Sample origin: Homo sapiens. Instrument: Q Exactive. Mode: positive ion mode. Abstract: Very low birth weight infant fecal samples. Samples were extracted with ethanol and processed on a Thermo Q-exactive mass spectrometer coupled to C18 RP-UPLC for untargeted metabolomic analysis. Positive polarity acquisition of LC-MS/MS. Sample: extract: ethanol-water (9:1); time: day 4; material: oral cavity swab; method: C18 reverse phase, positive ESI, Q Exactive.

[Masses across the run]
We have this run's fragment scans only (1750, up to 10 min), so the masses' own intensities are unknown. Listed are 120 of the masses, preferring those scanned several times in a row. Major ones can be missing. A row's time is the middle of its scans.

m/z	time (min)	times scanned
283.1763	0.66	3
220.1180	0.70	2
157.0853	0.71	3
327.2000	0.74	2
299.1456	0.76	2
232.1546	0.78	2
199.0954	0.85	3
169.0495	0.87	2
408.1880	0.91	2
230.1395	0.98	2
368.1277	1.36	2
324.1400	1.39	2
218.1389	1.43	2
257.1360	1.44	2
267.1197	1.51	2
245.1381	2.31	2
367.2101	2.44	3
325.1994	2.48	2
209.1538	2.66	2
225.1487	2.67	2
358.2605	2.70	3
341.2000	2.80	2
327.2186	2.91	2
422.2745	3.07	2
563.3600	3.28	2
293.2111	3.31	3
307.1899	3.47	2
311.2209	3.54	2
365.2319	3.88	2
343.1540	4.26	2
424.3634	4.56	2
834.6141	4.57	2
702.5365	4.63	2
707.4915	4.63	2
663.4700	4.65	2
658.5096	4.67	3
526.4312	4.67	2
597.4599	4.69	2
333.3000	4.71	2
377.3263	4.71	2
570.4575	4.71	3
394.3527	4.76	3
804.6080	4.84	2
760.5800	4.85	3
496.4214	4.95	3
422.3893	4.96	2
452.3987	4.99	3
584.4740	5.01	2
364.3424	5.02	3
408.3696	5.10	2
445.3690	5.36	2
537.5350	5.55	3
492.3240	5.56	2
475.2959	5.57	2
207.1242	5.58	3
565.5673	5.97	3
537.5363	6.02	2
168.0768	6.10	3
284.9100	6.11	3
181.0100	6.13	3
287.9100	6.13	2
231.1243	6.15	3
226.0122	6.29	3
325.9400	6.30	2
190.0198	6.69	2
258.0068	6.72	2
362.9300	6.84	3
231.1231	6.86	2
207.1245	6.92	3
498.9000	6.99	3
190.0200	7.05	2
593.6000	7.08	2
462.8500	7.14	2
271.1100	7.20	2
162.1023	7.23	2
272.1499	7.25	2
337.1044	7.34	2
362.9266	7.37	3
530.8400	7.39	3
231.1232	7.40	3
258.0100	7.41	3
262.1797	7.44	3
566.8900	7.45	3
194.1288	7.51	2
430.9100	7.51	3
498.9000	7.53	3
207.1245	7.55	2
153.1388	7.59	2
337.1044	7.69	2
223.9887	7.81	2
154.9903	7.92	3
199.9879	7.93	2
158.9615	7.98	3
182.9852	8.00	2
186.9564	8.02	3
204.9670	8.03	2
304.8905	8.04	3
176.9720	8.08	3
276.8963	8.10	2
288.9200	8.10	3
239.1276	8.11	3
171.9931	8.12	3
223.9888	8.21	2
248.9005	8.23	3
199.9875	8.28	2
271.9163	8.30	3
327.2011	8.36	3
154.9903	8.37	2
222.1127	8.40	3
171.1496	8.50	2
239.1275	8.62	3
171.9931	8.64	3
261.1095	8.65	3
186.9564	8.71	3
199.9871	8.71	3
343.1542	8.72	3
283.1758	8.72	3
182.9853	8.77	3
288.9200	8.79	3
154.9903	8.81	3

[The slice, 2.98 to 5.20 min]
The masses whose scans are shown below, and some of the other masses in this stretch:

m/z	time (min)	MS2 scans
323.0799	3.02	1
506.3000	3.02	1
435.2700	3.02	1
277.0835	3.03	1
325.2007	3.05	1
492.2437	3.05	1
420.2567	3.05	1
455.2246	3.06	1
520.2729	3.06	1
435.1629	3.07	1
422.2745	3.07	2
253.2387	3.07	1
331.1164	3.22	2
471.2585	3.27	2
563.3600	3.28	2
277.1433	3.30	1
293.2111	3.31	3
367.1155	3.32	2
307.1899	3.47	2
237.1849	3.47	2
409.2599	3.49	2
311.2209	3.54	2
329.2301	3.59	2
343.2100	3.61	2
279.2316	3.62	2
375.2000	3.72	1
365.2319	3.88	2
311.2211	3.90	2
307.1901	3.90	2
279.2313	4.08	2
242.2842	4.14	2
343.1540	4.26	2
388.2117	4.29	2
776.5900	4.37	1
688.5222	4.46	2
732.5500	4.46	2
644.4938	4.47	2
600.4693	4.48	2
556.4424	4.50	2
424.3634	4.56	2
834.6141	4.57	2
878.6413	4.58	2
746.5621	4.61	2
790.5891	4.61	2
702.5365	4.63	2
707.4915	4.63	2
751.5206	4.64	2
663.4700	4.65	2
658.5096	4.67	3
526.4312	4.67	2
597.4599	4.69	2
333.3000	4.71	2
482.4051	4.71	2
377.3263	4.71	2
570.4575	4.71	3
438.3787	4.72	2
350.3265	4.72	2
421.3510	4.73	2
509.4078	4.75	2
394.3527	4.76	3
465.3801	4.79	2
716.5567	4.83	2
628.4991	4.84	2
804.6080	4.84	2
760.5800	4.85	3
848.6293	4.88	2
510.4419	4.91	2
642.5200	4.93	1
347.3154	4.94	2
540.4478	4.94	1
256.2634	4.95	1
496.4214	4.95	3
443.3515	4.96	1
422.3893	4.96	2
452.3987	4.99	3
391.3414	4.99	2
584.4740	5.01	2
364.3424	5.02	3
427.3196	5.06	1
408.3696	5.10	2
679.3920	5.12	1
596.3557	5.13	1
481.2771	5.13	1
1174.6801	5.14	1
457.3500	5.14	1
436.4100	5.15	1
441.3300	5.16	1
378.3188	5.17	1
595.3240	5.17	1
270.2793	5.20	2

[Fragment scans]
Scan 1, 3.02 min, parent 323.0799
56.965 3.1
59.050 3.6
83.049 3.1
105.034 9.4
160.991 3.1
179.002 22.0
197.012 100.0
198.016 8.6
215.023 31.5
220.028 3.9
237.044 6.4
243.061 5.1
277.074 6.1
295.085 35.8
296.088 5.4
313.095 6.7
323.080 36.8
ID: Reads as metal adduct ion. A better scan would help confirm this. Confidence 0.65.

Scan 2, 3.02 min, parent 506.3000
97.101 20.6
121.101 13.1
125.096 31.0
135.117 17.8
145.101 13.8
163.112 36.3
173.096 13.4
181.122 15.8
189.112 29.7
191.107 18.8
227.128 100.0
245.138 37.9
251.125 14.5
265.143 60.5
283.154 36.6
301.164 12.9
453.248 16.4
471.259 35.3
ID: Best ion formula, uncertain: C24H44NO10+.
Fragment ions: 471.259 C24H39O9+ (loss of H2O + NH3); 453.248 C24H37O8+ (loss of 2 H2O + NH3); 301.164 C15H25O6+; 283.154 C15H23O5+; 265.143 C15H21O4+; 245.138 C12H21O5+; 227.128 C12H19O4+; 191.107 C12H15O2+; 189.112 C9H17O4+; 181.122 C11H17O2+; 173.096 C12H13O+; 163.112 C11H15O+; 145.101 C11H13+; 135.117 C10H15+; 125.096 C8H13O+; 121.101 C9H13+; 97.101 C7H13+

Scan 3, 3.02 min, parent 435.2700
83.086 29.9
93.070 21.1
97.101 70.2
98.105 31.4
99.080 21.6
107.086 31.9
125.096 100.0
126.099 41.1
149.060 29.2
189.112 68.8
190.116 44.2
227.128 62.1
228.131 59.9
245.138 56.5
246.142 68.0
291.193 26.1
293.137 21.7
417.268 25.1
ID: Fragments with one fitting formula: 107.086 C8H11+, 97.101 C7H13+, 93.070 C7H9+, 83.086 C6H11+. No confident formula. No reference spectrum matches.

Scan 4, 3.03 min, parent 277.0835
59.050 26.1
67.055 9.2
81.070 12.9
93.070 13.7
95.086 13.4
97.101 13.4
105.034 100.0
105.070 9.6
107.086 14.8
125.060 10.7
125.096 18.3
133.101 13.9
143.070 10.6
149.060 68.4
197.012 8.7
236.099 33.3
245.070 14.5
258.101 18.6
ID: Best ion formula, uncertain: C13H18KO4+. This ion alone may not settle the call. Confidence 0.67.
Fragment ions: 149.060 C9H9O2+; 143.070 C7H11O3+; 133.101 C10H13+; 125.096 C8H13O+; 125.060 C7H9O2+; 107.086 C8H11+; 105.070 C8H9+; 105.034 C7H5O+; 97.101 C7H13+; 95.086 C7H11+; 93.070 C7H9+; 81.070 C6H9+; 67.055 C5H7+; 59.050 C3H7O+

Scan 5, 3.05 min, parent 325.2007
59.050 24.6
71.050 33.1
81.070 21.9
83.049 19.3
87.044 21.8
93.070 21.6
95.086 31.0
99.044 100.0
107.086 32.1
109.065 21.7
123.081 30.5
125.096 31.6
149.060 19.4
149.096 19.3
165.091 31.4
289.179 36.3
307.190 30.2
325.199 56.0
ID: Losses from the precursor: H2O to 307.190, 2 H2O to 289.179. Fragments with one fitting formula: 107.086 C8H11+, 95.086 C7H11+, 93.070 C7H9+, 87.044 C4H7O2+, 81.070 C6H9+, 59.050 C3H7O+. No confident formula. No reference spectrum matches.

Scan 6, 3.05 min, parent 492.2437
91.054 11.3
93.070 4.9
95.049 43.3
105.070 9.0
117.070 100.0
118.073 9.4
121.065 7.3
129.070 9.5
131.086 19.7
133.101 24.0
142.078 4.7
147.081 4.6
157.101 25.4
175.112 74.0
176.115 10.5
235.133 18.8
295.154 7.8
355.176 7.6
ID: Likely formula C22H34O11 ([M+NH4]+, ion C22H38NO11+). Confidence 0.88.
Fragment ions: 355.176 C18H27O7+; 295.154 C16H23O5+; 235.133 C14H19O3+; 175.112 C12H15O+; 157.101 C12H13+; 147.081 C10H11O+; 133.101 C10H13+; 131.086 C10H11+; 129.070 C10H9+; 121.065 C8H9O+; 117.070 C9H9+; 105.070 C8H9+; 95.049 C6H7O+; 93.070 C7H9+; 91.054 C7H7+

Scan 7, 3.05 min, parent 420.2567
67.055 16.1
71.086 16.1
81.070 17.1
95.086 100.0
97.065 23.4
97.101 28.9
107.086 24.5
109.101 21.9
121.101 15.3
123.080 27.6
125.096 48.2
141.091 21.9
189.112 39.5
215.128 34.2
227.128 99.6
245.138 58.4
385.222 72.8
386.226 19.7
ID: Best ion formula, uncertain: C20H38NO8+.
Fragment ions: 385.222 C20H33O7+ (loss of H2O + NH3); 245.138 C12H21O5+; 227.128 C12H19O4+; 215.128 C11H19O4+; 189.112 C9H17O4+; 141.091 C8H13O2+; 125.096 C8H13O+; 123.080 C8H11O+; 121.101 C9H13+; 109.101 C8H13+; 107.086 C8H11+; 97.101 C7H13+; 97.065 C6H9O+; 95.086 C7H11+; 81.070 C6H9+; 71.086 C5H11+; 67.055 C5H7+

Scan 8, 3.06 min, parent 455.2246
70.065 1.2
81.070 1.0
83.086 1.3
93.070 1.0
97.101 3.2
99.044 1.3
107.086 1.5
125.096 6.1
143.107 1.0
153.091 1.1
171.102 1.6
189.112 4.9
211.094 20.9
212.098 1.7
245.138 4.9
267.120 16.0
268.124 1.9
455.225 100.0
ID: Best ion formula, uncertain: C21H36NaO9+.
Fragment ions: 455.225 precursor; 267.120 C12H20NaO5+; 245.138 C12H21O5+; 211.094 C9H16NaO4+; 189.112 C9H17O4+; 171.102 C9H15O3+; 153.091 C9H13O2+; 143.107 C8H15O2+; 125.096 C8H13O+; 107.086 C8H11+; 99.044 C5H7O2+; 97.101 C7H13+; 93.070 C7H9+; 83.086 C6H11+; 81.070 C6H9+

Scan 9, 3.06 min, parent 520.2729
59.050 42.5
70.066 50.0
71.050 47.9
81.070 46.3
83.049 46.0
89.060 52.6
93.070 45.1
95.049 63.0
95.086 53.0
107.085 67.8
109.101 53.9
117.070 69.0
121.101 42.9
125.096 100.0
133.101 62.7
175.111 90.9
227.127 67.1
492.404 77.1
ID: Fragments with one fitting formula: 133.101 C10H13+, 121.101 C9H13+, 117.070 C9H9+, 109.101 C8H13+, 107.085 C8H11+, 95.086 C7H11+, 93.070 C7H9+, 89.060 C4H9O2+, 81.070 C6H9+, 70.066 C4H8N+, 59.050 C3H7O+. Possible markers: 89.060 (polyethylene glycol unit), 70.066 (proline immonium). No confident formula. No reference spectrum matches.

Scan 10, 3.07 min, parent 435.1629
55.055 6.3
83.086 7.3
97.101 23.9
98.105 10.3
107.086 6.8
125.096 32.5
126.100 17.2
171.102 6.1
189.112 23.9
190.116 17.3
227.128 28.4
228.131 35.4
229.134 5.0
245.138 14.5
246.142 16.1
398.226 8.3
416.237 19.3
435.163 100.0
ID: Likely formula C20H28O9 ([M+Na]+, ion C20H28NaO9+). This ion alone may not settle the call. Confidence 0.85.
Fragment ions: 435.163 precursor; 246.142 C19H18+•; 245.138 C12H21O5+; 227.128 C12H19O4+; 189.112 C9H17O4+; 171.102 C9H15O3+; 125.096 C8H13O+; 107.086 C8H11+; 97.101 C7H13+; 83.086 C6H11+; 55.055 C4H7+

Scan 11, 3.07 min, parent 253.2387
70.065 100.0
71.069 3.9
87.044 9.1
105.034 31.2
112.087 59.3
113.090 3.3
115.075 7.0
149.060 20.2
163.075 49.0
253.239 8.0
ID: Fragments with one fitting formula: 70.065 C4H8N+. Possible markers: 70.065 (proline immonium). No confident formula. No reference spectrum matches.

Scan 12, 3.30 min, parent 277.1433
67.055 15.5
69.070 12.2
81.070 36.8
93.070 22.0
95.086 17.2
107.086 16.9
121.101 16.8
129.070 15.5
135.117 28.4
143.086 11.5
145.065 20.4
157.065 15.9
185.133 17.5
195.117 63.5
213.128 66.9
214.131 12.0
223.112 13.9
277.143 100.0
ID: Best ion formula, uncertain: C14H22NaO4+. This ion alone may not settle the call. Confidence 0.78.
Fragment ions: 277.143 precursor; 185.133 C14H17+; 157.065 C11H9O+; 145.065 C10H9O+; 143.086 C11H11+; 135.117 C10H15+; 129.070 C10H9+; 121.101 C9H13+; 107.086 C8H11+; 95.086 C7H11+; 93.070 C7H9+; 81.070 C6H9+; 69.070 C5H9+; 67.055 C5H7+

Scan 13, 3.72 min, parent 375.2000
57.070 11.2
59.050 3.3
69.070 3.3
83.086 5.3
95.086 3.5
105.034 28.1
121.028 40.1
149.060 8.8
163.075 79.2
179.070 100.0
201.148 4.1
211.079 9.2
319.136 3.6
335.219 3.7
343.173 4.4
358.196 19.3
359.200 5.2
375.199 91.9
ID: Fragments with one fitting formula: 83.086 C6H11+, 57.070 C4H9+. Formula candidates: C22H31O3S+, score 0.23. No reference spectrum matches.

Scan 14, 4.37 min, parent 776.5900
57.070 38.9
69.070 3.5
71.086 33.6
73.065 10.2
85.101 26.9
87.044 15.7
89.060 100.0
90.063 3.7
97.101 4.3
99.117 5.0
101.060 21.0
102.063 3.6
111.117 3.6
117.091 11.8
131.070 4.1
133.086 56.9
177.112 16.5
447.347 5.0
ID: Fragments with one fitting formula: 99.117 C7H15+, 89.060 C4H9O2+, 87.044 C4H7O2+, 85.101 C6H13+, 71.086 C5H11+, 57.070 C4H9+. Possible markers: 89.060 (polyethylene glycol unit). No confident formula. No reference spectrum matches.

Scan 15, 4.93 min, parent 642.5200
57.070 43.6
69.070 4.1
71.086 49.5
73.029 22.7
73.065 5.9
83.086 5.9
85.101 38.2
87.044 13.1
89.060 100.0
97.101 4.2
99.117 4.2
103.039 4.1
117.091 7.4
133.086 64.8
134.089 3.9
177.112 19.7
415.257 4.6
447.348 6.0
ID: Likely formula C33H68O10 ([M+NH4]+, ion C33H72NO10+). Confidence 0.99.
Fragment ions: 415.257 C18H39O10+; 177.112 C8H17O4+; 133.086 C6H13O3+; 117.091 C6H13O2+; 103.039 C4H7O3+; 99.117 C7H15+; 97.101 C7H13+; 89.060 C4H9O2+; 87.044 C4H7O2+; 85.101 C6H13+; 83.086 C6H11+; 73.065 C4H9O+; 73.029 C3H5O2+; 71.086 C5H11+; 69.070 C5H9+; 57.070 C4H9+

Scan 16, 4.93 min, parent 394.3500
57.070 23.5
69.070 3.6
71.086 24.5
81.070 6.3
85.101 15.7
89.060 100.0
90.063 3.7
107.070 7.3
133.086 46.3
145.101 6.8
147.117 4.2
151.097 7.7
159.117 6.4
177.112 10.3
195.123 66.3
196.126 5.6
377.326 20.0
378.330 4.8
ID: Likely formula C21H44O5 ([M+NH4]+, ion C21H48NO5+). Confidence 0.98.
Fragment ions: 377.326 C21H45O5+ (loss of NH3); 195.123 C8H19O5+; 159.117 C12H15+; 151.097 C6H15O4+; 147.117 C11H15+; 145.101 C11H13+; 107.070 C4H11O3+; 85.101 C6H13+; 81.070 C6H9+; 71.086 C5H11+; 57.070 C4H9+

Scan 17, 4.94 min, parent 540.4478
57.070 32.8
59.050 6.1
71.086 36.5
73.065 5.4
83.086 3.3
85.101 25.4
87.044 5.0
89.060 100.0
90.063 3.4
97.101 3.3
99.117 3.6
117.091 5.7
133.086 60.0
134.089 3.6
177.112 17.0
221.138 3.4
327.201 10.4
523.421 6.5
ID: Likely formula C28H58O8 ([M+NH4]+, ion C28H62NO8+). Confidence 0.98.
Fragment ions: 523.421 C28H59O8+ (loss of NH3); 327.201 C14H31O8+; 117.091 C6H13O2+; 87.044 C4H7O2+; 85.101 C6H13+; 73.065 C4H9O+; 71.086 C5H11+; 59.050 C3H7O+; 57.070 C4H9+
Candidates for C28H58O8 [M+NH4]+, with the chance of each: 0.48 CCCCCCCCCCCCCCOCCOCCOCCOCCOCCOCCOCCO; 0.52 other

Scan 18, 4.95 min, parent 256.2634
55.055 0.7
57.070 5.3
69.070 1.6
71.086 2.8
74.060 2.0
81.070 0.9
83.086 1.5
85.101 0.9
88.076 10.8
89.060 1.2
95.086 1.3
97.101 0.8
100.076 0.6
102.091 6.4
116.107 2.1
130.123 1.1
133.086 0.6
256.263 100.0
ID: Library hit: Palmitamide; C16H33NO; [M+H]+; CCCCCCCCCCCCCCCC(N)=O. Shorthand FA 16:0 amide. Chain, branch and double-bond positions are not determined.
Fragment ions: 256.263 precursor; 130.123 C7H16NO+; 116.107 C6H14NO+; 102.091 C5H12NO+; 100.076 C5H10NO+; 97.101 C7H13+; 95.086 C7H11+; 88.076 C4H10NO+; 85.101 C6H13+; 83.086 C6H11+; 81.070 C6H9+; 74.060 C3H8NO+; 71.086 C5H11+; 69.070 C5H9+; 57.070 C4H9+; 55.055 C4H7+

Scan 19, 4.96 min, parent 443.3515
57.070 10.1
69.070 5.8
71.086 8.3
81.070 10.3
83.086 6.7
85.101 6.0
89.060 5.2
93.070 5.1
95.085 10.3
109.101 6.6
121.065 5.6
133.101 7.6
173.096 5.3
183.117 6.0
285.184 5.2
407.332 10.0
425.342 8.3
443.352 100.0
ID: Best ion formula, uncertain: C29H47O3+. Confidence 0.63.
Fragment ions: 443.352 precursor; 425.342 C29H45O2+ (loss of H2O); 407.332 C29H43O+ (loss of 2 H2O); 285.184 C19H25O2+; 183.117 C14H15+; 173.096 C12H13O+; 133.101 C10H13+; 121.065 C8H9O+; 109.101 C8H13+; 95.085 C7H11+; 93.070 C7H9+; 85.101 C6H13+; 83.086 C6H11+; 81.070 C6H9+; 71.086 C5H11+; 69.070 C5H9+; 57.070 C4H9+

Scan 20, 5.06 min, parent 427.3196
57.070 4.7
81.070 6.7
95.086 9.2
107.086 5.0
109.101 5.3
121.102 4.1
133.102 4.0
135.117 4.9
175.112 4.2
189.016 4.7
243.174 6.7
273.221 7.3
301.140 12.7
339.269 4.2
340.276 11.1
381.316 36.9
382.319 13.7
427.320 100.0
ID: Likely formula C28H42O3 ([M+H]+, ion C28H43O3+). Confidence 0.95.
Fragment ions: 427.320 precursor; 381.316 C27H41O+ (loss of CH2O2); 340.276 C24H36O+•; 339.269 C24H35O+ (loss of C4H8O2); 273.221 C19H29O+; 243.174 C17H23O+; 175.112 C12H15O+; 135.117 C10H15+; 133.102 C10H13+; 121.102 C9H13+; 109.101 C8H13+; 107.086 C8H11+; 95.086 C7H11+; 81.070 C6H9+; 57.070 C4H9+
Candidates for C28H42O3 [M+H]+, with the chance of each: 0.31 CC1(C)CCCC2(C)C1CCC1(C)C3CCC4(C)CCC(C(=O)O)CC4C3=CC(=O)C12; 0.69 other

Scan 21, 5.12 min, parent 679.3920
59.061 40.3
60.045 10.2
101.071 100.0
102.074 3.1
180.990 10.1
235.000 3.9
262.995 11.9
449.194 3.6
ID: Fragments with one fitting formula: 101.071 C4H9N2O+, 60.045 C2H6NO+, 59.061 C2H7N2+. No confident formula. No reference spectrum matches.

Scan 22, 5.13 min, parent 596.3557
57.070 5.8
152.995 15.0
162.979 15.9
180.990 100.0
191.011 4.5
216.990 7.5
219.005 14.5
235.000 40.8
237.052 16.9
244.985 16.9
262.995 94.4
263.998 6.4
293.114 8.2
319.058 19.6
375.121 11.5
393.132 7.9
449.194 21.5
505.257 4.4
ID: Likely formula C28H51O10P ([M+NH4]+, ion C28H55NO10P+). Confidence 0.79.
Fragment ions: 319.058 C12H16O8P+; 293.114 C12H22O6P+; 262.995 C8H8O8P+; 244.985 C8H6O7P+; 237.052 C8H14O6P+; 235.000 C7H8O7P+; 219.005 C7H8O6P+; 216.990 C7H6O6P+; 191.011 C6H8O5P+; 180.990 C4H6O6P+; 162.979 C4H4O5P+; 152.995 C3H6O5P+; 57.070 C4H9+
Candidates for C28H51O10P [M+NH4]+, with the chance of each: 0.16 CCCCOC(=O)CC(C(=O)OCCCC)P(=O)(OCCCC)C(CC(=O)OCCCC)C(=O)OCCCC (in silico); 0.84 other

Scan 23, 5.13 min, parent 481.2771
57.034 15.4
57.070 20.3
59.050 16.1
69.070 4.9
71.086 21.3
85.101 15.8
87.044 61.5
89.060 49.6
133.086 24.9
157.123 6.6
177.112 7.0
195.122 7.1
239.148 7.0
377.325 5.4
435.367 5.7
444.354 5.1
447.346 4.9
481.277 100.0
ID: Likely formula C24H42O8 ([M+Na]+, ion C24H42NaO8+). Confidence 0.85. Class: Carboxylic acids and derivatives. This ion alone may not settle the call.
Fragment ions: 481.277 precursor; 239.148 C10H23O6+; 195.122 C8H19O5+; 177.112 C8H17O4+; 157.123 C9H17O2+; 133.086 C6H13O3+; 89.060 C4H9O2+; 87.044 C4H7O2+; 85.101 C6H13+; 71.086 C5H11+; 69.070 C5H9+; 59.050 C3H7O+; 57.070 C4H9+; 57.034 C3H5O+

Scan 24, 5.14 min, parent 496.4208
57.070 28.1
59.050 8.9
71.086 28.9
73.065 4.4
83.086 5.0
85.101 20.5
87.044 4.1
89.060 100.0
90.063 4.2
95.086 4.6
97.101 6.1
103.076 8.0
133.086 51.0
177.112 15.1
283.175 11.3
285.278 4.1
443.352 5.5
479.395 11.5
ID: Tentatively 3,6,9,12,15,18-Hexaoxadotriacontan-1-ol, CCCCCCCCCCCCCCOCCOCCOCCOCCOCCOCCO or a related isomer (C26H54O7, [M+NH4]+). Confidence 0.57.
Fragment ions: 479.395 C26H55O7+ (loss of NH3); 283.175 C12H27O7+; 103.076 C5H11O2+; 97.101 C7H13+; 95.086 C7H11+; 87.044 C4H7O2+; 85.101 C6H13+; 83.086 C6H11+; 73.065 C4H9O+; 71.086 C5H11+; 59.050 C3H7O+; 57.070 C4H9+

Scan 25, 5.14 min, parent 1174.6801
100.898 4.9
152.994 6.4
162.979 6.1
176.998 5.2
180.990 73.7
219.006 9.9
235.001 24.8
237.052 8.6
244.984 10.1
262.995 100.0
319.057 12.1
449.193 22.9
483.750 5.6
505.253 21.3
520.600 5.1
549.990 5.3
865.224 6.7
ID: Appears at about the same time as scan 22, and the two masses fit one molecule, C28H51O10P, as [M+NH4]+ there and [2M+NH4]+ here. So this ion is probably C56H106NO20P2+.
Fragment ions: 319.057 C12H16O8P+; 262.995 C8H8O8P+; 237.052 C8H14O6P+; 235.001 C7H8O7P+; 219.006 C7H8O6P+; 180.990 C4H6O6P+; 162.979 C4H4O5P+; 152.994 C3H6O5P+

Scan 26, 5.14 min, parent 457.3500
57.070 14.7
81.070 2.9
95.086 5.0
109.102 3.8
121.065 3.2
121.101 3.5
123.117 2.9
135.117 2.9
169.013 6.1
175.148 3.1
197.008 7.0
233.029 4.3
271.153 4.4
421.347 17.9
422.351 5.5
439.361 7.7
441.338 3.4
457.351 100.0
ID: Best ion formula, uncertain: C24H50NaO6+. This ion alone may not settle the call. Confidence 0.62.
Fragment ions: 457.351 precursor; 271.153 C12H24NaO5+; 175.148 C13H19+; 135.117 C10H15+; 123.117 C9H15+; 121.101 C9H13+; 121.065 C8H9O+; 109.102 C8H13+; 95.086 C7H11+; 81.070 C6H9+; 57.070 C4H9+

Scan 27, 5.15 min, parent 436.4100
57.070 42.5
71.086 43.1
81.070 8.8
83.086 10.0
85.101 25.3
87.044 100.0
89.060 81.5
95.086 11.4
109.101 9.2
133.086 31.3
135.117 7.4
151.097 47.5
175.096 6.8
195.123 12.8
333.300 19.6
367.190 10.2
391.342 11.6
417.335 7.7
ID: Fragments with one fitting formula: 135.117 C10H15+, 109.101 C8H13+, 95.086 C7H11+, 89.060 C4H9O2+, 87.044 C4H7O2+, 85.101 C6H13+, 83.086 C6H11+, 81.070 C6H9+, 71.086 C5H11+, 57.070 C4H9+. Possible markers: 89.060 (polyethylene glycol unit). No confident formula. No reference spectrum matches.

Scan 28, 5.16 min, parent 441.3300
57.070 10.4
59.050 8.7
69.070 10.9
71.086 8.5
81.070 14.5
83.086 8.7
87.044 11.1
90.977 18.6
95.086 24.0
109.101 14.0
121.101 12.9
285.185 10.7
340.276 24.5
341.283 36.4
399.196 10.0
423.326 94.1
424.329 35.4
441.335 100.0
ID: Fragments with one fitting formula: 121.101 C9H13+, 109.101 C8H13+, 95.086 C7H11+, 87.044 C4H7O2+, 83.086 C6H11+, 81.070 C6H9+, 71.086 C5H11+, 69.070 C5H9+, 59.050 C3H7O+, 57.070 C4H9+. No confident formula. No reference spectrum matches.

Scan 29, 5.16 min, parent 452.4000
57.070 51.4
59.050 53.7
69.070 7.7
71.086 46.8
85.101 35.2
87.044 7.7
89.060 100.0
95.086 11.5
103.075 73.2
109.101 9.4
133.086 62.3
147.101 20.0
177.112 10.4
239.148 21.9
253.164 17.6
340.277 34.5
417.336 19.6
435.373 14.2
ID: Losses from the precursor: NH3 to 435.373. Fragments with one fitting formula: 109.101 C8H13+, 95.086 C7H11+, 89.060 C4H9O2+, 87.044 C4H7O2+, 85.101 C6H13+, 71.086 C5H11+, 69.070 C5H9+, 59.050 C3H7O+, 57.070 C4H9+. Possible markers: 89.060 (polyethylene glycol unit). No confident formula. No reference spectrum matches.

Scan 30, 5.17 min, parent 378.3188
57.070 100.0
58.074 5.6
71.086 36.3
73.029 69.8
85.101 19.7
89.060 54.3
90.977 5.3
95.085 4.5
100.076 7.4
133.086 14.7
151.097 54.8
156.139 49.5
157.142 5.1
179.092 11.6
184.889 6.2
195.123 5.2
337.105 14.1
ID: Composition C20H44NO5+; not identified further. Confidence 0.99.
Fragment ions: 195.123 C8H19O5+; 179.092 C7H15O5+; 156.139 C9H18NO+; 151.097 C6H15O4+; 95.085 C7H11+; 85.101 C6H13+; 73.029 C3H5O2+; 71.086 C5H11+; 57.070 C4H9+

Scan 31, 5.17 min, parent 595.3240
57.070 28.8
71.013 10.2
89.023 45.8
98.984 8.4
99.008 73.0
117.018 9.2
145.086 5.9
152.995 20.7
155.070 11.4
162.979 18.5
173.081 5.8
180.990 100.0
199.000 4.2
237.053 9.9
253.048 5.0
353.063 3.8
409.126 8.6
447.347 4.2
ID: Best ion formula, uncertain: C28H52O11P+. Confidence 0.65.
Fragment ions: 409.126 C16H26O10P+; 253.048 C8H14O7P+; 237.053 C8H14O6P+; 199.000 C4H8O7P+; 180.990 C4H6O6P+; 173.081 C8H13O4+; 162.979 C4H4O5P+; 155.070 C8H11O3+; 152.995 C3H6O5P+; 145.086 C7H13O3+; 117.018 C4H5O4+; 99.008 C4H3O3+; 98.984 H4O4P+; 89.023 C3H5O3+; 71.013 C3H3O2+; 57.070 C4H9+

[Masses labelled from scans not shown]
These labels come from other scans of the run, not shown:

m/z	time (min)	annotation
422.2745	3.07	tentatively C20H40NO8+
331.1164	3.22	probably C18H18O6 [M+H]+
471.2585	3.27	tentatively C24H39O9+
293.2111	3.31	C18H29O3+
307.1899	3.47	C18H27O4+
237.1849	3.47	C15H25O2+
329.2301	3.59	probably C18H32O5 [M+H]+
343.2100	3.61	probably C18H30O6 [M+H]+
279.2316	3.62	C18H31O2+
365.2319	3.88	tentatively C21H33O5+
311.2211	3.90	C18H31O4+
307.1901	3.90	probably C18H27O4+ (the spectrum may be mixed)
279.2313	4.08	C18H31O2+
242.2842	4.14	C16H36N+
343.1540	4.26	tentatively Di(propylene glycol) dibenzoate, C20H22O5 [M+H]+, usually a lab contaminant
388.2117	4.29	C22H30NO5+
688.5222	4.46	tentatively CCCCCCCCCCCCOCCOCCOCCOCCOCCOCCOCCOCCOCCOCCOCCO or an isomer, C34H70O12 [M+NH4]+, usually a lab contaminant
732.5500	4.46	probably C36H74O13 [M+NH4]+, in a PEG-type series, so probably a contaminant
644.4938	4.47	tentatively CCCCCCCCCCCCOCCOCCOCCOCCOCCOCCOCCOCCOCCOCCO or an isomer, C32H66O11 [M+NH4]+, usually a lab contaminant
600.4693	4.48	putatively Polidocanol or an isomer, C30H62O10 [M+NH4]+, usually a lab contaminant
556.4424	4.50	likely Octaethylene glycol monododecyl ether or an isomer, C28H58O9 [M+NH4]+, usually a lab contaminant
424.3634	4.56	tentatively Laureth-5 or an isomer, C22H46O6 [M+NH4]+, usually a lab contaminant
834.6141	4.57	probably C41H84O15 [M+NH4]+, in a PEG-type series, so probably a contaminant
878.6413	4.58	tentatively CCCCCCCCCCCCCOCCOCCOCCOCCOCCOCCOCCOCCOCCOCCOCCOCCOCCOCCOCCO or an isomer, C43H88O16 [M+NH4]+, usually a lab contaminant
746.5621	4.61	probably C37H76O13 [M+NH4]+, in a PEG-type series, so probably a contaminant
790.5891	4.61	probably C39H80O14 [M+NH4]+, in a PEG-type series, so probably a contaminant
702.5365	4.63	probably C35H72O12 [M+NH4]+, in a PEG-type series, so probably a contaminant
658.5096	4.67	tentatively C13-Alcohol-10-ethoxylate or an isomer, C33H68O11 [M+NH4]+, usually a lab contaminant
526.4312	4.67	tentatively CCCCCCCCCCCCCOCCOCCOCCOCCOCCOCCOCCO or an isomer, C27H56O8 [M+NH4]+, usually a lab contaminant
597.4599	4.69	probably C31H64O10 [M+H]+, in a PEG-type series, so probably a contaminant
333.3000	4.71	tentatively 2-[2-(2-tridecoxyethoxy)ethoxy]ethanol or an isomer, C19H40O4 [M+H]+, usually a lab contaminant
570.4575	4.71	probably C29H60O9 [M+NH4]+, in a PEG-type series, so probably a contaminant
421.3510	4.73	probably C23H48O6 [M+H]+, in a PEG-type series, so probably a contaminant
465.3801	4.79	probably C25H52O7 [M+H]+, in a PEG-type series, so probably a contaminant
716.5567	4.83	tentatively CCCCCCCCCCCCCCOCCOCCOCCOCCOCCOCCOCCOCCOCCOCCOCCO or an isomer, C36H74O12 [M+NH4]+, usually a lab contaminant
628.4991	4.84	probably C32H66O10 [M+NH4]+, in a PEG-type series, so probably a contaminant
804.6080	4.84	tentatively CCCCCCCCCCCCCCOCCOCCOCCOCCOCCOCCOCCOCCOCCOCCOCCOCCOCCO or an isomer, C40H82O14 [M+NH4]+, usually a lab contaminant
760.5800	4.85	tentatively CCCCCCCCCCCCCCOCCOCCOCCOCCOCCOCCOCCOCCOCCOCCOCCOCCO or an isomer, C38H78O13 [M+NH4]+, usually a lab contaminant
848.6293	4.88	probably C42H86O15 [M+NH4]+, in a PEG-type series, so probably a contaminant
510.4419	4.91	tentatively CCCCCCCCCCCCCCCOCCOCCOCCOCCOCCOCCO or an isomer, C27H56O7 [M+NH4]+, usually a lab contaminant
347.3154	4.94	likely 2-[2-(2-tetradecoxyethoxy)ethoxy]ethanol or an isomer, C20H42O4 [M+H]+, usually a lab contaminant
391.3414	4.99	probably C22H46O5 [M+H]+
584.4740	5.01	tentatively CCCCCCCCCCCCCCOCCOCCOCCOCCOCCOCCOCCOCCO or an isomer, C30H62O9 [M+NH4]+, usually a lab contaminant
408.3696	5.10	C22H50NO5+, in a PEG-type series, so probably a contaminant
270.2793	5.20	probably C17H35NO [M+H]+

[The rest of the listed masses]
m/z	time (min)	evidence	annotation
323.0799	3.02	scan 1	probably a metal adduct ion
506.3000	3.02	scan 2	tentatively C24H44NO10+
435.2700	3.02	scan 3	unknown
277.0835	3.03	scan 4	tentatively C13H18KO4+
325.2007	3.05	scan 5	unknown
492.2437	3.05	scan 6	probably C22H34O11 [M+NH4]+
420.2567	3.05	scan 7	tentatively C20H38NO8+
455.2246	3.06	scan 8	tentatively C21H36NaO9+
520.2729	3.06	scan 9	unknown
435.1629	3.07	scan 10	probably C20H28O9 [M+Na]+
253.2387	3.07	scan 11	unknown
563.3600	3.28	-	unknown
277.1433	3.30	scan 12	tentatively C14H22NaO4+
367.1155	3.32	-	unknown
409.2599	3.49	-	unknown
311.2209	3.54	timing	probably [M+H-H2O]+ of the molecule that gives 329.2301 (C18H32O5)
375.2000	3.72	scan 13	unknown
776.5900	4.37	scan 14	unknown
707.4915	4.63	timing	probably [M+Na]+ of the molecule that gives 702.5365 (C35H72O12), in a PEG-type series, so probably a contaminant
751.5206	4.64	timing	probably [M+Na]+ of the molecule that gives 746.5621 (C37H76O13), in a PEG-type series, so probably a contaminant
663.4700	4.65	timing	probably [M+Na]+ of the molecule that gives 658.5096 (tentatively C13-Alcohol-10-ethoxylate or an isomer), usually a lab contaminant
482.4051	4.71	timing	probably [M+NH4]+ of the molecule that gives 465.3801 (C25H52O7), in a PEG-type series, so probably a contaminant
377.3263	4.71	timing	probably [M+H]+ of the molecule that gives 394.3527 (C21H44O5), in a PEG-type series, so probably a contaminant
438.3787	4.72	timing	probably [M+NH4]+ of the molecule that gives 421.3510 (C23H48O6), in a PEG-type series, so probably a contaminant
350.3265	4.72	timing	probably [M+NH4]+ of the molecule that gives 333.3000 (tentatively 2-[2-(2-tridecoxyethoxy)ethoxy]ethanol or an isomer), usually a lab contaminant
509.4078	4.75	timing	probably [M+H]+ of the molecule that gives 526.4312 (tentatively CCCCCCCCCCCCCOCCOCCOCCOCCOCCOCCOCCO or an isomer), usually a lab contaminant
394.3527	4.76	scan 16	probably C21H44O5 [M+NH4]+, in a PEG-type series, so probably a contaminant
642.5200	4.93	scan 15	probably C33H68O10 [M+NH4]+, in a PEG-type series, so probably a contaminant
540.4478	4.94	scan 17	probably C28H58O8 [M+NH4]+, in a PEG-type series, so probably a contaminant
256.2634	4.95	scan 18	putatively Palmitamide or an isomer, C16H33NO [M+H]+, usually a lab contaminant
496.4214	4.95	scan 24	tentatively 3,6,9,12,15,18-Hexaoxadotriacontan-1-ol or an isomer, C26H54O7 [M+NH4]+, usually a lab contaminant
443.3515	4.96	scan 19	tentatively C29H47O3+
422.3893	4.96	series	likely an ethoxylated polymer, in a series with steps of C2H4O
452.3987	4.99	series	likely an ethoxylated polymer, in a series with steps of C2H4O
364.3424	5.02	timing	probably [M+NH4]+ of the molecule that gives 347.3154 (likely 2-[2-(2-tetradecoxyethoxy)ethoxy]ethanol or an isomer), usually a lab contaminant
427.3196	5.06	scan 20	probably C28H42O3 [M+H]+
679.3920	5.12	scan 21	unknown
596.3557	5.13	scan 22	probably C28H51O10P [M+NH4]+
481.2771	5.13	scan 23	probably C24H42O8 [M+Na]+
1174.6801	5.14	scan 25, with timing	probably [2M+NH4]+ of the molecule that gives 596.3557 (C28H51O10P)
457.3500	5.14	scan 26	tentatively C24H50NaO6+
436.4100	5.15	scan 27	unknown
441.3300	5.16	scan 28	unknown
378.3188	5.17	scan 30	C20H44NO5+
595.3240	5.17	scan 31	tentatively C28H52O11P+

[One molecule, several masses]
- At 3.59 min, 2 masses probably come from one molecule, C18H32O5: 329.2301 [M+H]+ and 311.2209 [M+H-H2O]+.
- At 4.61 min, 2 masses probably come from one molecule, C37H76O13, in a PEG-type series, so probably a contaminant: 746.5621 [M+NH4]+ and 751.5206 [M+Na]+.
- At 4.63 min, 2 masses probably come from one molecule, C35H72O12, in a PEG-type series, so probably a contaminant: 702.5365 [M+NH4]+ and 707.4915 [M+Na]+.
- At 4.67 min, 2 masses probably come from one molecule, tentatively C13-Alcohol-10-ethoxylate or an isomer (C33H68O11), usually a lab contaminant: 658.5096 [M+NH4]+ and 663.4700 [M+Na]+.
- At 4.67 min, 2 masses probably come from one molecule, tentatively CCCCCCCCCCCCCOCCOCCOCCOCCOCCOCCOCCO or an isomer (C27H56O8), usually a lab contaminant: 526.4312 [M+NH4]+ and 509.4078 [M+H]+.
- At 4.71 min, 2 masses probably come from one molecule, tentatively 2-[2-(2-tridecoxyethoxy)ethoxy]ethanol or an isomer (C19H40O4), usually a lab contaminant: 333.3000 [M+H]+ and 350.3265 [M+NH4]+.
- At 4.73 min, 2 masses probably come from one molecule, C23H48O6, in a PEG-type series, so probably a contaminant: 421.3510 [M+H]+ and 438.3787 [M+NH4]+.
- At 4.76 min, 2 masses probably come from one molecule, C21H44O5, in a PEG-type series, so probably a contaminant: 394.3527 [M+NH4]+ and 377.3263 [M+H]+.
- At 4.79 min, 2 masses probably come from one molecule, C25H52O7, in a PEG-type series, so probably a contaminant: 465.3801 [M+H]+ and 482.4051 [M+NH4]+.
- At 4.94 min, 2 masses probably come from one molecule, likely 2-[2-(2-tetradecoxyethoxy)ethoxy]ethanol or an isomer (C20H42O4), usually a lab contaminant: 347.3154 [M+H]+ and 364.3424 [M+NH4]+.
- At 5.13 min, 2 masses probably come from one molecule, C28H51O10P: 596.3557 [M+NH4]+ and 1174.6801 [2M+NH4]+.